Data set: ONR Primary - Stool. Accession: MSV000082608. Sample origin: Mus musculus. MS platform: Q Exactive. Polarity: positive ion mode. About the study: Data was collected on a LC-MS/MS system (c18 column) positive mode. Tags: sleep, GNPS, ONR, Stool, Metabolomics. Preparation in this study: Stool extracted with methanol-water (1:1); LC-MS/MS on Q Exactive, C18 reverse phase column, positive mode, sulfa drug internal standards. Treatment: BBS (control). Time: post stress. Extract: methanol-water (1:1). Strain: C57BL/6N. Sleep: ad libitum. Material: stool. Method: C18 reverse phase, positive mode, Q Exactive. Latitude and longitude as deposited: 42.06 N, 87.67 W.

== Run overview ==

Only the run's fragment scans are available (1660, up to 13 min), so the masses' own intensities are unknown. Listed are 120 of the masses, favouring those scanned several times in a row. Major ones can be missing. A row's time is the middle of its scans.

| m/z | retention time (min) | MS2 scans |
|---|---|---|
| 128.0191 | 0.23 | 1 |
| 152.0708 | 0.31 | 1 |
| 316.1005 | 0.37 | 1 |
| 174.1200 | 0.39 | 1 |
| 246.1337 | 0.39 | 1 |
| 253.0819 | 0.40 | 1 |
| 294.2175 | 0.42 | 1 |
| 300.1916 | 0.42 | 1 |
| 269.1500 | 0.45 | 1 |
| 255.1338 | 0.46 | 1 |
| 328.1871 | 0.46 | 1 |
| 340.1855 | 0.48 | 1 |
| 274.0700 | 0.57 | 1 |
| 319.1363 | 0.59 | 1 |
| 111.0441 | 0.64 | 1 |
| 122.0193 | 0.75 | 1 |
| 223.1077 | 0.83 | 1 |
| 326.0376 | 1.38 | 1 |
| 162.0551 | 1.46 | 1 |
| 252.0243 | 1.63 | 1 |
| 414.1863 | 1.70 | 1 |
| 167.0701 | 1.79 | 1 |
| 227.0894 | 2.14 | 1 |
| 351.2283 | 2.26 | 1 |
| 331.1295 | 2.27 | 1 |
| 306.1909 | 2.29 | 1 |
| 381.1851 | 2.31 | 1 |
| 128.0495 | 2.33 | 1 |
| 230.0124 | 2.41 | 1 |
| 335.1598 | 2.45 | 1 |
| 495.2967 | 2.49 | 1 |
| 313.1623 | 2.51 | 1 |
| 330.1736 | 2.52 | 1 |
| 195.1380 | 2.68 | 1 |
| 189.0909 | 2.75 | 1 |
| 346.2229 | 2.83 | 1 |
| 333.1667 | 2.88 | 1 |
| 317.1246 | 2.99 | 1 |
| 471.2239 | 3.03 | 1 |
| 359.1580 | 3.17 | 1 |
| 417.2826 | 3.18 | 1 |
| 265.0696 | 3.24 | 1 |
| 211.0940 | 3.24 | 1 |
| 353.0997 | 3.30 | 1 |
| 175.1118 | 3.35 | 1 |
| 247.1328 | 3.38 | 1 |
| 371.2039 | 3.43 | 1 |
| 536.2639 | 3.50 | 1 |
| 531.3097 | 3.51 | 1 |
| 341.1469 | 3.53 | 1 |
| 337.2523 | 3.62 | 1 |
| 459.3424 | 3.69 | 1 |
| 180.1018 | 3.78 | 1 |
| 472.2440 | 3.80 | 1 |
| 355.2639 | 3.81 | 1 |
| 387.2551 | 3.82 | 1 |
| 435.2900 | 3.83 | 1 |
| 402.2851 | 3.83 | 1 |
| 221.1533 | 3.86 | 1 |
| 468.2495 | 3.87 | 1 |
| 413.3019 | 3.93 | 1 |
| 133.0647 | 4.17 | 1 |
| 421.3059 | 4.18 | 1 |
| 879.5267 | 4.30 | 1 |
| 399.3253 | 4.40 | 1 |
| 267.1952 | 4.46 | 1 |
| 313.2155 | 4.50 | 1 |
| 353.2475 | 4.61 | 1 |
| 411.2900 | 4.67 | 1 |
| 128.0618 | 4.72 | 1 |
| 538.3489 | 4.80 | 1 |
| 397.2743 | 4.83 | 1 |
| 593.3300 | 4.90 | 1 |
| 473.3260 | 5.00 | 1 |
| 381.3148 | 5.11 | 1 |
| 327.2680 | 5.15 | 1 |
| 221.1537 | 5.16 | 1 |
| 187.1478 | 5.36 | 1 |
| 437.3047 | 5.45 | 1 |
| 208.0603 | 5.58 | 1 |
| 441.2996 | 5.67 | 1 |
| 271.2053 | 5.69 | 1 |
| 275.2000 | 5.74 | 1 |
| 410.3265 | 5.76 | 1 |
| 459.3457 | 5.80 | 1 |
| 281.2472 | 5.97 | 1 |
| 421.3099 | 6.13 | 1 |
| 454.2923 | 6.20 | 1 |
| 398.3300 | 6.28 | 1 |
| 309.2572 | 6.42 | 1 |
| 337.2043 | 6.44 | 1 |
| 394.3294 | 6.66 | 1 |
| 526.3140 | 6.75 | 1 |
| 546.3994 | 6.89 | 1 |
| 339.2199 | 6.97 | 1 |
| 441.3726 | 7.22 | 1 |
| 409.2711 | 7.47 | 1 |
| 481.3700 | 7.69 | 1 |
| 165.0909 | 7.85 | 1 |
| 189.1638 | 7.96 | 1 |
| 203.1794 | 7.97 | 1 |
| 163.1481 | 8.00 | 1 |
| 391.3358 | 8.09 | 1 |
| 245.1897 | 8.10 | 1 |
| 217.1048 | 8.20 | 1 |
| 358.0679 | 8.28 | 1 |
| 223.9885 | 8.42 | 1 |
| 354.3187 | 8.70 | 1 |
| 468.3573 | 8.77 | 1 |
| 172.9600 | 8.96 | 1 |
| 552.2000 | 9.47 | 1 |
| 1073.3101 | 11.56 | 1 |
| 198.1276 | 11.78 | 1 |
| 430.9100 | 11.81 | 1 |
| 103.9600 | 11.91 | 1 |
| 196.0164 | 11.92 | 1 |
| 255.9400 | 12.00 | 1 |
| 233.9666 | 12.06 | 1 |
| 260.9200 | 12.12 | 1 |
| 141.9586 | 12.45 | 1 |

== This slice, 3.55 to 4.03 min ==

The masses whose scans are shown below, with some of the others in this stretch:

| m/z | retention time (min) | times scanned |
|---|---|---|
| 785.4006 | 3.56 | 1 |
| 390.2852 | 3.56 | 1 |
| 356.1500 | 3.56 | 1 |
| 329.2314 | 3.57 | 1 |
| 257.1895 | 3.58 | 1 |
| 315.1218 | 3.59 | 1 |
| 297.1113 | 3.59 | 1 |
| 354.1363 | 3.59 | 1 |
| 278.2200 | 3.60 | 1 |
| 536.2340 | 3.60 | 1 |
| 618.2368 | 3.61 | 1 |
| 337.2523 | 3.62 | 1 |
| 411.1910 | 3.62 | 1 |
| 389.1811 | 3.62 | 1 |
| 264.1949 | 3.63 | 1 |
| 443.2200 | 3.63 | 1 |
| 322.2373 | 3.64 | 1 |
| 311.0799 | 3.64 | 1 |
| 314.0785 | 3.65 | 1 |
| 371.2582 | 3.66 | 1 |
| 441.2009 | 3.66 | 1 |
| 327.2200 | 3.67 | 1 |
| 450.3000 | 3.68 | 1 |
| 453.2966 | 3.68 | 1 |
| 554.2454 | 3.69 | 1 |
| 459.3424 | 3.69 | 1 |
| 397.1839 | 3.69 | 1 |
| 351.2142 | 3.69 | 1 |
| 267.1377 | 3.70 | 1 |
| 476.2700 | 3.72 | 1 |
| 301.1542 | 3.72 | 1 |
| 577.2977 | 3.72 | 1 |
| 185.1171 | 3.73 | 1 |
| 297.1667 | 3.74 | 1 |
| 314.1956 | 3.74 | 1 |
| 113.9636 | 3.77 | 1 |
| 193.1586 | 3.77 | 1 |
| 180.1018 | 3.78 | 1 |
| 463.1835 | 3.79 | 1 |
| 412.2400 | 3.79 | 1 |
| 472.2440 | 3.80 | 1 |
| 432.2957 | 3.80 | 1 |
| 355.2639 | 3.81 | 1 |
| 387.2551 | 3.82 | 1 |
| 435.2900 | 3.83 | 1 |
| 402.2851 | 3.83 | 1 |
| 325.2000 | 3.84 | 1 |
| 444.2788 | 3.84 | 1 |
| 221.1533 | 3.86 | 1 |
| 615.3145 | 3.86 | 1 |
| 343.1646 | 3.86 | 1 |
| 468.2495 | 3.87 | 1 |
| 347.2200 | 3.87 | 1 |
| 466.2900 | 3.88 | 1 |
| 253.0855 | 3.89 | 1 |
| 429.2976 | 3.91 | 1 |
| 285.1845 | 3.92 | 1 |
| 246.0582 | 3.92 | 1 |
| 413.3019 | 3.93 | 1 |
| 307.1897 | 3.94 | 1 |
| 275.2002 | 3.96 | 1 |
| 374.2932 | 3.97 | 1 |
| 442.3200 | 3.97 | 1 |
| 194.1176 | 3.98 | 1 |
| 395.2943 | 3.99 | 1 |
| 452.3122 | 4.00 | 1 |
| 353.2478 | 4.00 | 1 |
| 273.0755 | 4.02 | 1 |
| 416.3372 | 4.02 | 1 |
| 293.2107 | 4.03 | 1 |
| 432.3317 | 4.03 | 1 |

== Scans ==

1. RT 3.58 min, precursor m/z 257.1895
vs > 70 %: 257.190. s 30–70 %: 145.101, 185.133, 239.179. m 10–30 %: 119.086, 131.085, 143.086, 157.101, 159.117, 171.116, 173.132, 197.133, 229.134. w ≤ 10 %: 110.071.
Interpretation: Ion formula C18H25O+; adduct and structure open. Estimated probability 1.00.
Fragment ions:
119.086 C9H11+
131.085 C10H11+
143.086 C11H11+
145.101 C11H13+
157.101 C12H13+
159.117 C12H15+ loss of C6H10O
171.116 C13H15+ loss of C5H10O
173.132 C13H17+ loss of C5H8O
185.133 C14H17+ loss of C4H8O
197.133 C15H17+ loss of C3H8O
239.179 C18H23+ loss of H2O
257.190 C18H25O+ precursor

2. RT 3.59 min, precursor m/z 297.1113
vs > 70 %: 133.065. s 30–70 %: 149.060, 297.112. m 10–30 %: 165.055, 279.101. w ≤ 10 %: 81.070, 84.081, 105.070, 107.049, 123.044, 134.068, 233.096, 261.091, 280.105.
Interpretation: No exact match. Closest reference: Enterolactone, O=C1OCC(Cc2cccc(O)c2)C1Cc1cccc(O)c1 ([M+H-H2O]+ 281.1172), shifted by +15.9949 (+O). Ion formula C18H17O4+. Suggests an extra oxygen (hydroxylated or oxidized form). The link is tentative.
Fragment ions:
81.070 C6H9+
105.070 C8H9+
107.049 C7H7O+
123.044 C7H7O2+
133.065 C9H9O+
149.060 C9H9O2+
165.055 C9H9O3+
261.091 C18H13O2+ loss of 2 H2O
279.101 C18H15O3+ loss of H2O
297.112 C18H17O4+ precursor

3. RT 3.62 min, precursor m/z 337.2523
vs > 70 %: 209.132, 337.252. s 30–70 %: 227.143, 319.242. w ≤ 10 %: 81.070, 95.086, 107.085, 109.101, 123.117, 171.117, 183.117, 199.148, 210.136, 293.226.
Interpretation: Tentative composition C24H33O+. Estimated probability 0.84.
Fragment ions:
81.070 C6H9+
95.086 C7H11+
107.085 C8H11+
109.101 C8H13+
123.117 C9H15+
171.117 C13H15+
183.117 C14H15+
199.148 C15H19+
209.132 C16H17+
227.143 C16H19O+
293.226 C22H29+ loss of C2H4O
319.242 C24H31+ loss of H2O
337.252 C24H33O+ precursor

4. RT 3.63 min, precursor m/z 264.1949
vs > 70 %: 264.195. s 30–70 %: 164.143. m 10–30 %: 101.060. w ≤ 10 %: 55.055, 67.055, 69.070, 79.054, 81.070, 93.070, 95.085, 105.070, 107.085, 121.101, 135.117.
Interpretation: Ion formula C16H26NO2+; adduct and structure open. Estimated probability 0.97.
Fragment ions:
55.055 C4H7+
67.055 C5H7+
69.070 C5H9+
79.054 C6H7+
81.070 C6H9+
93.070 C7H9+
95.085 C7H11+
101.060 C5H9O2+
105.070 C8H9+
107.085 C8H11+
121.101 C9H13+
135.117 C10H15+
164.143 C11H18N+
264.195 C16H26NO2+ precursor

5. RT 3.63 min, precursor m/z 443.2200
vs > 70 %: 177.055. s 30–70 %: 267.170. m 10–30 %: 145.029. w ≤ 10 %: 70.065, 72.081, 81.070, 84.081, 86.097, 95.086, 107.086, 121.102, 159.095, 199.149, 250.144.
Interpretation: Ion formula C24H31N2O6+; adduct and structure open. Estimated probability 0.95. Class: Cinnamic acids and derivatives.
Fragment ions:
70.065 C4H8N+
72.081 C4H10N+
81.070 C6H9+
84.081 C5H10N+
95.086 C7H11+
107.086 C8H11+
145.029 C9H5O2+
177.055 C10H9O3+
250.144 C14H20NO3+
267.170 C14H23N2O3+

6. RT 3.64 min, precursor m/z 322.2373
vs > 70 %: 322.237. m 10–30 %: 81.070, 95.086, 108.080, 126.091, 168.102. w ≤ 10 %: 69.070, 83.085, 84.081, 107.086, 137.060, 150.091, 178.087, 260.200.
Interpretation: Tentative composition C19H32NO3+. Estimated probability 0.53.
Fragment ions:
69.070 C5H9+
81.070 C6H9+
83.085 C6H11+
84.081 C5H10N+
95.086 C7H11+
107.086 C8H11+
108.080 C7H10N+
126.091 C7H12NO+
137.060 C8H9O2+
150.091 C9H12NO+
168.102 C9H14NO2+
178.087 C10H12NO2+
260.200 C17H26NO+ loss of C2H6O2
322.237 C19H32NO3+ precursor

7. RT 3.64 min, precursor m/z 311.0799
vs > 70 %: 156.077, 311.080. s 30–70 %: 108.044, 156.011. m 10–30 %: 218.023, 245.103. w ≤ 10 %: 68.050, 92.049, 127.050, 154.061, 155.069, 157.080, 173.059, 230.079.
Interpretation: Level 2: Sulfadimethoxine | C12H14N4O4S | [M+H]+ | COc1cc(NS(=O)(=O)c2ccc(N)cc2)nc(OC)n1.
Fragment ions:
92.049 C6H6N+
108.044 C6H6NO+
127.050 C5H7N2O2+
154.061 C6H8N3O2+
156.011 C6H6NO2S+
156.077 C6H10N3O2+
218.023 C6H8N3O4S+ loss of C6H7N
245.103 C12H13N4O2+ loss of H2O2S
311.080 C12H15N4O4S+ precursor

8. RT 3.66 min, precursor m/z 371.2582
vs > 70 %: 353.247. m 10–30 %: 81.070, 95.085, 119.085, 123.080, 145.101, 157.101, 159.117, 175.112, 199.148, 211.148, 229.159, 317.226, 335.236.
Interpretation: Ion formula C24H35O3+; adduct and structure open. Estimated probability 1.00.
Fragment ions:
81.070 C6H9+
95.085 C7H11+
119.085 C9H11+
123.080 C8H11O+
145.101 C11H13+
157.101 C12H13+
159.117 C12H15+
175.112 C12H15O+
199.148 C15H19+
211.148 C16H19+
229.159 C16H21O+
317.226 C24H29+ loss of 3 H2O
335.236 C24H31O+ loss of 2 H2O
353.247 C24H33O2+ loss of H2O

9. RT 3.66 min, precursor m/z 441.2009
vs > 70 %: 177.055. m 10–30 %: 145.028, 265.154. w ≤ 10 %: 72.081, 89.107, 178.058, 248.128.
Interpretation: [M+H]+ of Diferuloyl putrescine (C24H28N2O6); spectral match. COc1cc(C=CC(=O)NCCCCNC(=O)C=Cc2ccc(O)c(OC)c2)ccc1O.
Fragment ions:
145.028 C9H5O2+
177.055 C10H9O3+ feruloyl acylium
248.128 C14H18NO3+
265.154 C14H21N2O3+

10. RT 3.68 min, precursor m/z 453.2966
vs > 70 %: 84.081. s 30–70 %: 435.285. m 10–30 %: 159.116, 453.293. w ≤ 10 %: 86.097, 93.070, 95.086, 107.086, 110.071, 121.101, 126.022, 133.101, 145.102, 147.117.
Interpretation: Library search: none. Formula candidates: C24H41N2O6+ 0.60. Top candidate: [M+H]+ of C24H40N2O6. Under C24H41N2O6+: peaks explained: 435.285 C24H39N2O5+, 159.116 C12H15+, 147.117 C11H15+, 145.102 C11H13+, 133.101 C10H13+, 121.101 C9H13+, 107.086 C8H11+, 95.086 C7H11+, 93.070 C7H9+, 86.097 C5H12N+, 84.081 C5H10N+.

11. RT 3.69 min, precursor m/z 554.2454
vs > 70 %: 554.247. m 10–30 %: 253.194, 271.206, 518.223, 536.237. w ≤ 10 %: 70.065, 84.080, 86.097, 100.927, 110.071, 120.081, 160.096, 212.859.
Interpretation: Tentative composition C24H36N5O10+. Another ion of the same compound would help confirm this. Estimated probability 0.54.
Fragment ions:
70.065 C4H8N+
84.080 C5H10N+
86.097 C5H12N+
110.071 C5H8N3+
120.081 C8H10N+
160.096 C7H14NO3+
271.206 C19H27O+
518.223 C24H32N5O8+ loss of 2 H2O
536.237 C24H34N5O9+ loss of H2O
554.247 C24H36N5O10+ precursor

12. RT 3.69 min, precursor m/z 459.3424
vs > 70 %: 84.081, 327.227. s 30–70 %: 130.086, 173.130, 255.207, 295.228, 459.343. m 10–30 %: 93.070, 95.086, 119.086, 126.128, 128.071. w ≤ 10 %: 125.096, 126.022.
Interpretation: C24H47N2O6+; most likely C24H46N2O6 as [M+H]+. No structure assigned. Estimated probability 0.74. Class: Carboxylic acids and derivatives.
Fragment ions:
84.081 C5H10N+
93.070 C7H9+
95.086 C7H11+
119.086 C9H11+
125.096 C8H13O+
126.128 C8H16N+
128.071 C6H10NO2+
130.086 C6H12NO2+
255.207 C14H27N2O2+
295.228 C18H31O3+
327.227 C17H31N2O4+
459.343 C24H47N2O6+ precursor

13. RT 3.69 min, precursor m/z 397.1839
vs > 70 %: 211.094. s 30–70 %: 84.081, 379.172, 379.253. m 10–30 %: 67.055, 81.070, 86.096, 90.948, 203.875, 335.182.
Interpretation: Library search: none. No confident formula. Small ions: 86.096 C5H12N+, 84.081 C5H10N+, 81.070 C6H9+, 67.055 C5H7+. Commonly read as 86.096 (leucine or isoleucine immonium), 84.081 (lysine or pipecolate immonium), though other structures fit.

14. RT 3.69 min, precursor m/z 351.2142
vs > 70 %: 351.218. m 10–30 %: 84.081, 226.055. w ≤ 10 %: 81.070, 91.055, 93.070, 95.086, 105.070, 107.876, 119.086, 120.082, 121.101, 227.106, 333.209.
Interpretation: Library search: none. No confident formula. Small ions: 121.101 C9H13+, 119.086 C9H11+, 105.070 C8H9+, 95.086 C7H11+, 93.070 C7H9+, 91.055 C7H7+, 84.081 C5H10N+, 81.070 C6H9+. Commonly read as 91.055 (benzyl or tropylium), 84.081 (lysine or pipecolate immonium), though other structures fit.

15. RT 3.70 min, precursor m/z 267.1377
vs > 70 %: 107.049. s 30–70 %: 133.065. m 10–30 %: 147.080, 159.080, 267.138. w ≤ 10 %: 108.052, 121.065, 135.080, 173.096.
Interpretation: Ion formula C18H19O2+; adduct and structure open. Estimated probability 1.00.
Fragment ions:
107.049 C7H7O+
121.065 C8H9O+
133.065 C9H9O+
147.080 C10H11O+
159.080 C11H11O+
173.096 C12H13O+ loss of C6H6O
267.138 C18H19O2+ precursor

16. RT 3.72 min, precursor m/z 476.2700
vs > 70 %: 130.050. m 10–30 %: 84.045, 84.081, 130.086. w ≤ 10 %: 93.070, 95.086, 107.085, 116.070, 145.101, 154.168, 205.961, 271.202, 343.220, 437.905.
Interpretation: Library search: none. No confident formula. Small ions: 130.086 C6H12NO2+, 130.050 C5H8NO3+, 95.086 C7H11+, 84.081 C5H10N+, 84.045 C4H6NO+. Commonly read as 84.081 (lysine or pipecolate immonium), 84.045 (glutamate or glutamine fragment), though other structures fit.

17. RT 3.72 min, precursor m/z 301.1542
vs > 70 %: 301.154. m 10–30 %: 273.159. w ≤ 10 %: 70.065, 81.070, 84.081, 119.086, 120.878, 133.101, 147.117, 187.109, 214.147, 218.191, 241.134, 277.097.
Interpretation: C17H21N2O3+; most likely C17H20N2O3 as [M+H]+. No structure assigned. Estimated probability 0.74.
Fragment ions:
70.065 C4H8N+
81.070 C6H9+
84.081 C5H10N+
119.086 C9H11+
133.101 C10H13+
147.117 C11H15+
187.109 C8H15N2O3+
214.147 C14H18N2+•
241.134 C15H17N2O+ loss of C2H4O2
273.159 C16H21N2O2+ loss of CO
301.154 C17H21N2O3+ precursor

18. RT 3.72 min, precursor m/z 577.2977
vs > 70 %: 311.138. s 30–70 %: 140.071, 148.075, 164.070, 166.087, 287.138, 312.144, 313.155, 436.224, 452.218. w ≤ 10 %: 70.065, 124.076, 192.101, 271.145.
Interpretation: Tentative composition C32H41N4O6+. Estimated probability 0.58.
Fragment ions:
70.065 C4H8N+
124.076 C7H10NO+
140.071 C7H10NO2+
148.075 C9H10NO+
164.070 C9H10NO2+
166.087 C9H12NO2+
192.101 C11H14NO2+
271.145 C16H19N2O2+
287.138 C16H19N2O3+
311.138 C18H19N2O3+
313.155 C18H21N2O3+
436.224 C25H30N3O4+
452.218 C25H30N3O5+

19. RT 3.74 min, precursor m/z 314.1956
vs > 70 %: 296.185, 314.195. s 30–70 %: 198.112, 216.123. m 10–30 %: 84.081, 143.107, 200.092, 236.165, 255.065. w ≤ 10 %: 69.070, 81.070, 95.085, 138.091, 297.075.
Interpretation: C16H28NO5+; most likely C16H27NO5 as [M+H]+. No structure assigned. Estimated probability 0.78.
Fragment ions:
69.070 C5H9+
81.070 C6H9+
84.081 C5H10N+
95.085 C7H11+
138.091 C8H12NO+
143.107 C8H15O2+
198.112 C10H16NO3+
200.092 C9H14NO4+
216.123 C10H18NO4+ loss of C6H10O
236.165 C14H22NO2+ loss of C2H6O3
296.185 C16H26NO4+ loss of H2O
314.195 C16H28NO5+ precursor

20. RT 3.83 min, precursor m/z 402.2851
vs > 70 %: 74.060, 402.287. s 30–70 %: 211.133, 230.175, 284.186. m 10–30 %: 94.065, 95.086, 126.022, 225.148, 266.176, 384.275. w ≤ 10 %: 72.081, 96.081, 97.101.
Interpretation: Tentative composition C21H40NO6+. Estimated probability 0.76.
Fragment ions:
72.081 C4H10N+
74.060 C3H8NO+
94.065 C6H8N+
95.086 C7H11+
96.081 C6H10N+
97.101 C7H13+
211.133 C12H19O3+
225.148 C13H21O3+
230.175 C12H24NO3+
284.186 C15H26NO4+
384.275 C21H38NO5+ loss of H2O
402.287 C21H40NO6+ precursor

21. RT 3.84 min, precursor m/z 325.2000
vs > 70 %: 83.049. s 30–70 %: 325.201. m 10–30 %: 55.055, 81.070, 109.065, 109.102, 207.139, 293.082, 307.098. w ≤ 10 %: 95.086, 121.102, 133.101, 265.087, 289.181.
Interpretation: Ion formula C18H29O5+; adduct and structure open. Estimated probability 1.00.
Fragment ions:
55.055 C4H7+
81.070 C6H9+
83.049 C5H7O+
95.086 C7H11+
109.065 C7H9O+
109.102 C8H13+
121.102 C9H13+
133.101 C10H13+
207.139 C13H19O2+
289.181 C18H25O3+ loss of 2 H2O
325.201 C18H29O5+ precursor

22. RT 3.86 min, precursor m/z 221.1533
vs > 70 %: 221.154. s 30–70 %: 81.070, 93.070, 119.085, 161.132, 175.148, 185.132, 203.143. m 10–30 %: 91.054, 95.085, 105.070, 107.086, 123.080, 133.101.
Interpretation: Ion formula C14H21O2+; adduct and structure open. Estimated probability 1.00.
Fragment ions:
81.070 C6H9+
91.054 C7H7+
93.070 C7H9+
95.085 C7H11+
105.070 C8H9+
107.086 C8H11+
119.085 C9H11+
123.080 C8H11O+ loss of C6H10O
133.101 C10H13+ loss of C4H8O2
161.132 C12H17+ loss of C2H4O2
175.148 C13H19+ loss of CH2O2
185.132 C14H17+ loss of 2 H2O
203.143 C14H19O+ loss of H2O
221.154 C14H21O2+ precursor

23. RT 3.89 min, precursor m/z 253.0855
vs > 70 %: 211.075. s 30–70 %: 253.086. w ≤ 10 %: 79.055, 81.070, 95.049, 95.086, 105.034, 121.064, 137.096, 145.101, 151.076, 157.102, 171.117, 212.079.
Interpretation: Ion formula C16H13O3+; adduct and structure open. Estimated probability 0.99.
Fragment ions:
105.034 C7H5O+
211.075 C14H11O2+ loss of C2H2O
253.086 C16H13O3+ precursor

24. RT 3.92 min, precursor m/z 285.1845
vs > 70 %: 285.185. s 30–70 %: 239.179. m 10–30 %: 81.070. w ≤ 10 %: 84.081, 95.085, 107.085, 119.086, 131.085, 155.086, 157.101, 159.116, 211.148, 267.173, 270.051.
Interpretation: Formula only (level 4): ion C19H25O2+; adduct uncertain.
Fragment ions:
81.070 C6H9+
95.085 C7H11+
107.085 C8H11+
119.086 C9H11+
131.085 C10H11+
155.086 C12H11+
157.101 C12H13+
159.116 C12H15+
211.148 C16H19+ loss of C3H6O2
239.179 C18H23+ loss of CH2O2
267.173 C19H23O+ loss of H2O
285.185 C19H25O2+ precursor

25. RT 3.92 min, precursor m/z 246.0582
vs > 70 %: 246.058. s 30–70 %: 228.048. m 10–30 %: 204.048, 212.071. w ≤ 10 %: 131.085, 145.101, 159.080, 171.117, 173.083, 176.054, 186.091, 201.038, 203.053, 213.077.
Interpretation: C13H12NO2S+; most likely C13H11NO2S as [M+H]+. No structure assigned. Estimated probability 0.92.
Fragment ions:
131.085 C10H11+
159.080 C11H11O+ loss of C2HNOS
173.083 C11H11NO+•
176.054 C10H10NS+ loss of C3H2O2
186.091 C12H12NO+ loss of COS
203.053 C12H11OS+ loss of HNCO
204.048 C11H10NOS+ loss of C2H2O
212.071 C13H10NO2+ loss of H2S
228.048 C13H10NOS+ loss of H2O
246.058 C13H12NO2S+ precursor

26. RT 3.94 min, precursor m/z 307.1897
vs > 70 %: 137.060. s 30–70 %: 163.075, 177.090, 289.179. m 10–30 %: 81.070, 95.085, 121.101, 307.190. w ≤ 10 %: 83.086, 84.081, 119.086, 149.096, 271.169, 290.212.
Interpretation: Ion formula C18H27O4+; adduct and structure open. Estimated probability 0.99.
Fragment ions:
81.070 C6H9+
83.086 C6H11+
95.085 C7H11+
119.086 C9H11+
121.101 C9H13+
137.060 C8H9O2+
149.096 C10H13O+
163.075 C10H11O2+
177.090 C11H13O2+
271.169 C18H23O2+ loss of 2 H2O
289.179 C18H25O3+ loss of H2O
307.190 C18H27O4+ precursor

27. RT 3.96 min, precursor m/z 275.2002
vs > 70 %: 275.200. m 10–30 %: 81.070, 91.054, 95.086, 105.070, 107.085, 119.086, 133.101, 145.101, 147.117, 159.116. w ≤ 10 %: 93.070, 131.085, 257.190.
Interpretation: Ion formula C18H27O2+; adduct and structure open. Estimated probability 1.00.
Fragment ions:
81.070 C6H9+
91.054 C7H7+
93.070 C7H9+
95.086 C7H11+
105.070 C8H9+
107.085 C8H11+
119.086 C9H11+
131.085 C10H11+
133.101 C10H13+
145.101 C11H13+
147.117 C11H15+
159.116 C12H15+
257.190 C18H25O+ loss of H2O
275.200 C18H27O2+ precursor

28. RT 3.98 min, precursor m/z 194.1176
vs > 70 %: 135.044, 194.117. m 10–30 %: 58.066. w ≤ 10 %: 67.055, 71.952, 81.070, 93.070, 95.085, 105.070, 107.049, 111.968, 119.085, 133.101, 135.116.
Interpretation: Ion formula C11H16NO2+; adduct and structure open. Estimated probability 1.00.
Fragment ions:
58.066 C3H8N+
81.070 C6H9+
95.085 C7H11+ loss of C4H5NO2
105.070 C8H9+ loss of C3H7NO2
107.049 C7H7O+ loss of C4H9NO
119.085 C9H11+ loss of C2H5NO2
133.101 C10H13+ loss of CH3NO2
135.044 C8H7O2+ loss of C3H9N
194.117 C11H16NO2+ precursor

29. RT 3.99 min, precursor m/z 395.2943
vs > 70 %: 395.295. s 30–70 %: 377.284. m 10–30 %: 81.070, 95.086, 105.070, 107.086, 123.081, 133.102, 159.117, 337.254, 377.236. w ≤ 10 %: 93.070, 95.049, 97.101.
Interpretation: Level 4: C27H39O2+.
Fragment ions:
81.070 C6H9+
93.070 C7H9+
95.049 C6H7O+
95.086 C7H11+
97.101 C7H13+
105.070 C8H9+
107.086 C8H11+
123.081 C8H11O+
133.102 C10H13+
159.117 C12H15+
337.254 C24H33O+ loss of C3H6O
377.284 C27H37O+ loss of H2O
395.295 C27H39O2+ precursor

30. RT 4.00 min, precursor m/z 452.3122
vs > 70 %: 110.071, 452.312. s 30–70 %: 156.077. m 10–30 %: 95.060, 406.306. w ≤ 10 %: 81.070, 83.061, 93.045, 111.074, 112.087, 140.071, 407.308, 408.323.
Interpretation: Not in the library, but it fragments like FA 18:2 amide of histidine offset by +34.0055 = +H2O2. Likely C24H41N3O5, observed as [M+H]+. Reads as two hydroxyls across a double bond. Treat the relationship as a lead only.
Fragment ions:
81.070 C6H9+
83.061 C4H7N2+
93.045 C5H5N2+
95.060 C5H7N2+
110.071 C5H8N3+
112.087 C5H10N3+
156.077 C6H10N3O2+
406.306 C23H40N3O3+ loss of CH2O2
452.312 C24H42N3O5+ precursor

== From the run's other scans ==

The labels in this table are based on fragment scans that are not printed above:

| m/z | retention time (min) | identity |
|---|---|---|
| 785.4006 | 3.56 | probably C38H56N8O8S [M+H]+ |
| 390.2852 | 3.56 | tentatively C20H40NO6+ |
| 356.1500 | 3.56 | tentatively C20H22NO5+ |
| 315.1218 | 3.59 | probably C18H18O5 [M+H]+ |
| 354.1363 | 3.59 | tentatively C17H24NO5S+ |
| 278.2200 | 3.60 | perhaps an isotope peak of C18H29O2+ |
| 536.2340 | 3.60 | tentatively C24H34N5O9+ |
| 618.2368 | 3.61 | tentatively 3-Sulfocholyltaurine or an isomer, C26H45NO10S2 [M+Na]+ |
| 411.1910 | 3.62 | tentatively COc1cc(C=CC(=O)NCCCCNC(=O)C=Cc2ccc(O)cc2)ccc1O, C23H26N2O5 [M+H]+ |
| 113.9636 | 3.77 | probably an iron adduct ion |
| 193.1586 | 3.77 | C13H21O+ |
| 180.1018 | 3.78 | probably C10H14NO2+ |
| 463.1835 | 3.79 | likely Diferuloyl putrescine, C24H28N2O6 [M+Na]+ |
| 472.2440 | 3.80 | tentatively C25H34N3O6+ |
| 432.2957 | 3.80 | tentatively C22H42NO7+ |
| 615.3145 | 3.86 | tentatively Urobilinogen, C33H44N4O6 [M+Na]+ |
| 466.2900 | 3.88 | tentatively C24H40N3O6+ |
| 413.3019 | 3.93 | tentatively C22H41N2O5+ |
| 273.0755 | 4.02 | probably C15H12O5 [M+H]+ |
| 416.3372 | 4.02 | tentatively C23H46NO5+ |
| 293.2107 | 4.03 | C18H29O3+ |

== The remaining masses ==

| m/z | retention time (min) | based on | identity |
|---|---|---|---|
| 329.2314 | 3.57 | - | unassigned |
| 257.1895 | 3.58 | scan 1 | C18H25O+ |
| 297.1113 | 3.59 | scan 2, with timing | probably [M+H-H2O]+ of the molecule that gives 315.1218 (C18H18O5) |
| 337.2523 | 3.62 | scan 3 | tentatively C24H33O+ |
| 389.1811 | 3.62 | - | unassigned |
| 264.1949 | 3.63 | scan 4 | C16H26NO2+ |
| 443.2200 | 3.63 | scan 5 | C24H31N2O6+ |
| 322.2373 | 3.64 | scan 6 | tentatively C19H32NO3+ |
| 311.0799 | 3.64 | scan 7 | putatively Sulfadimethoxine, C12H14N4O4S [M+H]+, often an added standard |
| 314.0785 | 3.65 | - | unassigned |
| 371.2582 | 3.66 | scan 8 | C24H35O3+ |
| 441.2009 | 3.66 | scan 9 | putatively Diferuloyl putrescine, C24H28N2O6 [M+H]+ |
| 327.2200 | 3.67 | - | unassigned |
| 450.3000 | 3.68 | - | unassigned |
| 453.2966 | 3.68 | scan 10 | unassigned |
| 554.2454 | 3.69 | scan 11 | tentatively C24H36N5O10+ |
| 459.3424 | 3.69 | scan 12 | probably C24H46N2O6 [M+H]+ |
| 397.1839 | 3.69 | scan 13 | unassigned |
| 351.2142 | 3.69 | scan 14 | unassigned |
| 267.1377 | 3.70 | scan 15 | C18H19O2+ |
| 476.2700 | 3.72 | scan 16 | unassigned |
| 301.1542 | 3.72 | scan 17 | probably C17H20N2O3 [M+H]+ |
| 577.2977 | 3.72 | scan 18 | tentatively C32H41N4O6+ |
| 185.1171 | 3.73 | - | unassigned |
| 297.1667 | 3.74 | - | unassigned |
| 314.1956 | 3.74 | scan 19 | probably C16H27NO5 [M+H]+ |
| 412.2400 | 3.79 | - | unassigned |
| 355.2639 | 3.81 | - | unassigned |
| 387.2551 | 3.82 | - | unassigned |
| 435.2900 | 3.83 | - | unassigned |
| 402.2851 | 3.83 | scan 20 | tentatively C21H40NO6+ |
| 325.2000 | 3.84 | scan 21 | C18H29O5+ |
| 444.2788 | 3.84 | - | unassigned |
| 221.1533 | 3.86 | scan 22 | C14H21O2+ |
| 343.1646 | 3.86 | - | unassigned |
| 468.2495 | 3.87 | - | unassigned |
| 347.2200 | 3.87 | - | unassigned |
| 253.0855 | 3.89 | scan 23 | C16H13O3+ |
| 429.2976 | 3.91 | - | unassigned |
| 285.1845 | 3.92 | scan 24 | C19H25O2+ |
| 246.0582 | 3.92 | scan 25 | probably C13H11NO2S [M+H]+ |
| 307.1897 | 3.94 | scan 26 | C18H27O4+ |
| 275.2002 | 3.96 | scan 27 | C18H27O2+ |
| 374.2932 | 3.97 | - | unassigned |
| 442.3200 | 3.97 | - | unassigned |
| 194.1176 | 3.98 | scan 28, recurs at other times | C11H16NO2+ (perhaps background, or a peak's tail) |
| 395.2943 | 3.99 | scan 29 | C27H39O2+ |
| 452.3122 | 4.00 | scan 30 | probably C24H41N3O5 [M+H]+ |
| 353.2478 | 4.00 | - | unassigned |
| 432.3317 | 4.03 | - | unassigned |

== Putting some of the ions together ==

- At 3.59 min, 2 masses probably come from one molecule, C18H18O5: 315.1218 [M+H]+ and 297.1113 [M+H-H2O]+.